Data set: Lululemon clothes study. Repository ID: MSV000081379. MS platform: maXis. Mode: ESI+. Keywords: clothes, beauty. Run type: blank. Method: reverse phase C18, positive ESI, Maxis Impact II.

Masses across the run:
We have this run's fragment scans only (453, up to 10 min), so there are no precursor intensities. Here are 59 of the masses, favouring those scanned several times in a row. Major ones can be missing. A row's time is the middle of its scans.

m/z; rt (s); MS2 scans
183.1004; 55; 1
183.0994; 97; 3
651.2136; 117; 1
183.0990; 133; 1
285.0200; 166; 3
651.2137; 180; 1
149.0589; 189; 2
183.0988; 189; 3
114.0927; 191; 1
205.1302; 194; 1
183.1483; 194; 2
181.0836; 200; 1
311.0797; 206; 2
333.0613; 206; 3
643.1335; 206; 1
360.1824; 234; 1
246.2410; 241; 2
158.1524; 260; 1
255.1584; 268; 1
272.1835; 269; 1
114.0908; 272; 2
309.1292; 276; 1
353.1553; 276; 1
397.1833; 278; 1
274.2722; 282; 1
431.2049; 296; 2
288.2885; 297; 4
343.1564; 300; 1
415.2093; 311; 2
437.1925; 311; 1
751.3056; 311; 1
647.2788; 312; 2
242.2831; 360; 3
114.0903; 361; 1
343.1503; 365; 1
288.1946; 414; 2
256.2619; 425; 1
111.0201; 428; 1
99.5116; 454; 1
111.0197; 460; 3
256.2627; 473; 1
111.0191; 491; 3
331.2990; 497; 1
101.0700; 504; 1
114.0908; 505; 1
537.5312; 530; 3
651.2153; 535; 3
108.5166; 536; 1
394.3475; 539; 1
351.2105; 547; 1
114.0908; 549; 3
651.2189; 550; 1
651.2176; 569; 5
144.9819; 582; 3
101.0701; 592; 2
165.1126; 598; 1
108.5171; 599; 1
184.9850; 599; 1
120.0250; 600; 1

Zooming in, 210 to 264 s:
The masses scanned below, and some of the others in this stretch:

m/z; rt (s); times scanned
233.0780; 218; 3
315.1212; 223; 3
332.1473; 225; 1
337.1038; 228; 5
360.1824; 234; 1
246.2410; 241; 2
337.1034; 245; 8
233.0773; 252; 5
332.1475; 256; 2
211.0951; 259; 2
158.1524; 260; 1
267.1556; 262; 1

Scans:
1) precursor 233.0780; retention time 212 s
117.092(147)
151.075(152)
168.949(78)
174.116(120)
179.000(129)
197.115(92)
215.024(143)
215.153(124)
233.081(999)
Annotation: Ion formula probably C11H14NaO4+. This ion alone may not settle the call.

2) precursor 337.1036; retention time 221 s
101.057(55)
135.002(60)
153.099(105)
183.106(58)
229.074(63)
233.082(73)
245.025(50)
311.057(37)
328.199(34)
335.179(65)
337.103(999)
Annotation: Ion formula probably C18H18NaO5+. This ion alone may not settle the call.

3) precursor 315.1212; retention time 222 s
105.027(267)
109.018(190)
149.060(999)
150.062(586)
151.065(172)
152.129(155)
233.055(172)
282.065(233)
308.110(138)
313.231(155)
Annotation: Ion formula probably C18H19O5+. A better scan would help confirm this. Much of the strong signal is not assigned to this ion.

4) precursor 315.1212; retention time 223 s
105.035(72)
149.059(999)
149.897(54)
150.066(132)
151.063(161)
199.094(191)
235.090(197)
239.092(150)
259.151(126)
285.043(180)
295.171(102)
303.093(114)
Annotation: Likely Diethylene glycol dibenzoate, O=C(OCCOCCOC(=O)c1ccccc1)c1ccccc1 (C18H18O5, [M+H]+). A better scan would help confirm this. Confidence 0.75.
Peaks: 239.092 C12H15O5+; 199.094 C10H15O4+; 149.059 C9H9O2+; 105.035 C7H5O+ benzoyl
Structure candidates for C18H18O5 [M+H]+, most likely first: Diethylene glycol dibenzoate, O=C(OCCOCCOC(=O)c1ccccc1)c1ccccc1 (75%); none of these (25%)

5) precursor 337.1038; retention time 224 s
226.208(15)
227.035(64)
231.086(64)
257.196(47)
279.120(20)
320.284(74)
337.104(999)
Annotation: Ion formula probably C18H18NaO5+. This ion alone may not settle the call.

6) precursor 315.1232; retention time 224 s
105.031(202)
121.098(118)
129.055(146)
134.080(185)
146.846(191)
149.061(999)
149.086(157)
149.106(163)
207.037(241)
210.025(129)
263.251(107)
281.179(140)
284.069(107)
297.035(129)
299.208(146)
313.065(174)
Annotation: Likely Diethylene glycol dibenzoate, O=C(OCCOCCOC(=O)c1ccccc1)c1ccccc1 (C18H18O5, [M+H]+). Much of the strong signal is not assigned to this ion.

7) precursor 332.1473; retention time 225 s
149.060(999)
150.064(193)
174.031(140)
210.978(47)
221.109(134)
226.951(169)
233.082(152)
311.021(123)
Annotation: Ion formula C18H22NO5+; adduct and structure open. A better scan would help confirm this. Confidence 0.96.
Peaks: 233.082 C13H13O4+; 149.060 C9H9O2+

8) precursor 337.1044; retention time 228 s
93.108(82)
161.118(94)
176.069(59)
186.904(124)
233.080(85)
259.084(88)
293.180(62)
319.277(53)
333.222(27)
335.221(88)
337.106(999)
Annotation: Ion formula probably C18H18NaO5+. This ion alone may not settle the call.

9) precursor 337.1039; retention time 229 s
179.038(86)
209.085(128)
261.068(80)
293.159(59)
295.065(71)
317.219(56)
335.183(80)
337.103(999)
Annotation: Ion formula probably C18H18NaO5+. This ion alone may not settle the call.

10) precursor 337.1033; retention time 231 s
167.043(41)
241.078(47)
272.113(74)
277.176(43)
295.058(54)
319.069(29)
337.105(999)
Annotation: Ion formula C18H18NaO5+; adduct and structure open. This ion alone may not settle the call.

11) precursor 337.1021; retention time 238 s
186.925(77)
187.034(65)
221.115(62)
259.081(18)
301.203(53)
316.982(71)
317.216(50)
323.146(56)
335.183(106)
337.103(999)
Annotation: Ion formula probably C18H18NaO5+. This ion alone may not settle the call.

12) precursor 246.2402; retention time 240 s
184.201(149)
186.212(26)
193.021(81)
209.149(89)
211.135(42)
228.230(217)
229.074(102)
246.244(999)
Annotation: Ion formula probably C14H32NO2+. A better scan would help confirm this.

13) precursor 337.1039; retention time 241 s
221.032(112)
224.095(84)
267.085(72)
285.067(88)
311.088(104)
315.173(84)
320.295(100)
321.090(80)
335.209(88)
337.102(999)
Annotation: Ion formula probably C18H18NaO5+. This ion alone may not settle the call.

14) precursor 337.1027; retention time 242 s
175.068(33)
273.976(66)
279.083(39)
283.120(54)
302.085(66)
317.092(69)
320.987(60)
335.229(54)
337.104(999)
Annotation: Ion formula probably C18H18NaO5+. This ion alone may not settle the call.

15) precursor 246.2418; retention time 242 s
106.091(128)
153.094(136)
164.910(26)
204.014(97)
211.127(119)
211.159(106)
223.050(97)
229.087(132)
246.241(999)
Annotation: Ion formula probably C14H32NO2+. A better scan would help confirm this.

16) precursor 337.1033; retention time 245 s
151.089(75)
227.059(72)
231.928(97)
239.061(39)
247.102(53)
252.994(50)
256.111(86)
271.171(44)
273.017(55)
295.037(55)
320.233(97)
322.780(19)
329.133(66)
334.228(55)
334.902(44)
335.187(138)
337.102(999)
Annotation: Ion formula probably C18H18NaO5+. This ion alone may not settle the call.

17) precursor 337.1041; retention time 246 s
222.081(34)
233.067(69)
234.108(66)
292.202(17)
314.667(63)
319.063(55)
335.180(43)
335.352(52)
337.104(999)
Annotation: Ion formula probably C18H18NaO5+. This ion alone may not settle the call.

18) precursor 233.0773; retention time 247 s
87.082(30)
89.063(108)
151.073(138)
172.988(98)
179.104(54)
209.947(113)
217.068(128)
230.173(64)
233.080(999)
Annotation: Ion formula probably C11H14NaO4+. A better scan would help confirm this.

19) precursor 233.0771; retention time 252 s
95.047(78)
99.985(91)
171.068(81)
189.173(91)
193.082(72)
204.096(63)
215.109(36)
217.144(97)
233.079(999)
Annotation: Ion formula probably C11H14NaO4+. A better scan would help confirm this.

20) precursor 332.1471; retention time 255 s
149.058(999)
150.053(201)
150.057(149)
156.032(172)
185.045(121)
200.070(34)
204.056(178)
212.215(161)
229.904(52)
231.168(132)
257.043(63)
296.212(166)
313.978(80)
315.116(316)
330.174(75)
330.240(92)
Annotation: Likely Diethylene glycol dibenzoate, O=C(OCCOCCOC(=O)c1ccccc1)c1ccccc1 (C18H18O5, [M+NH4]+). A better scan would help confirm this. Confidence 0.72.
Peaks: 185.045 C8H9O5+; 149.058 C9H9O2+
Structure candidates for C18H18O5 [M+NH4]+, most likely first: Diethylene glycol dibenzoate, O=C(OCCOCCOC(=O)c1ccccc1)c1ccccc1 (72%); none of these (28%)

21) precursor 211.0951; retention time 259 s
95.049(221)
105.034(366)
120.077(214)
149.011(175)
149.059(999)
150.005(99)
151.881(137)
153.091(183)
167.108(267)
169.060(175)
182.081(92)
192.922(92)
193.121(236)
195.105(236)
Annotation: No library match. Tentative formulas, best first: C11H15O4+ 0.45.

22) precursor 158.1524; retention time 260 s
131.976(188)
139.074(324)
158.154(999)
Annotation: Ion formula probably C9H20NO+. A better scan would help confirm this.

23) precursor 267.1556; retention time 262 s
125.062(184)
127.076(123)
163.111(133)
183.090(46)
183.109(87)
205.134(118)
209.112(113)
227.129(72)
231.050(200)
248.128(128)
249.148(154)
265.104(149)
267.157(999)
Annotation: Ion formula probably C15H23O4+. A better scan would help confirm this.

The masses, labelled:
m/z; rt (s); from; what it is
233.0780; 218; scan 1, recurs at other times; tentatively C11H14NaO4+ (perhaps background, or a peak's tail)
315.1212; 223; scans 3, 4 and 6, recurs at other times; likely Diethylene glycol dibenzoate, C18H18O5 [M+H]+, usually a lab contaminant (perhaps background, or a peak's tail)
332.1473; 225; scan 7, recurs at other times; probably C18H22NO5+ (perhaps background, or a peak's tail)
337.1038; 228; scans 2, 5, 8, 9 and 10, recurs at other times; tentatively C18H18NaO5+ (perhaps background, or a peak's tail)
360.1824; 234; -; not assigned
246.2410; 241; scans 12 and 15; tentatively C14H32NO2+
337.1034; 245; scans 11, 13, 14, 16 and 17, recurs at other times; tentatively C18H18NaO5+ (perhaps background, or a peak's tail)
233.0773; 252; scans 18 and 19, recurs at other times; tentatively C11H14NaO4+ (perhaps background, or a peak's tail)
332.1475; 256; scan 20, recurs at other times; likely Diethylene glycol dibenzoate, C18H18O5 [M+NH4]+, usually a lab contaminant (perhaps background, or a peak's tail)
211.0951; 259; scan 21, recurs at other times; not assigned (perhaps background, or a peak's tail)
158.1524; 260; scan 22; tentatively C9H20NO+
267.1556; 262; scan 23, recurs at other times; tentatively C15H23O4+ (perhaps background, or a peak's tail)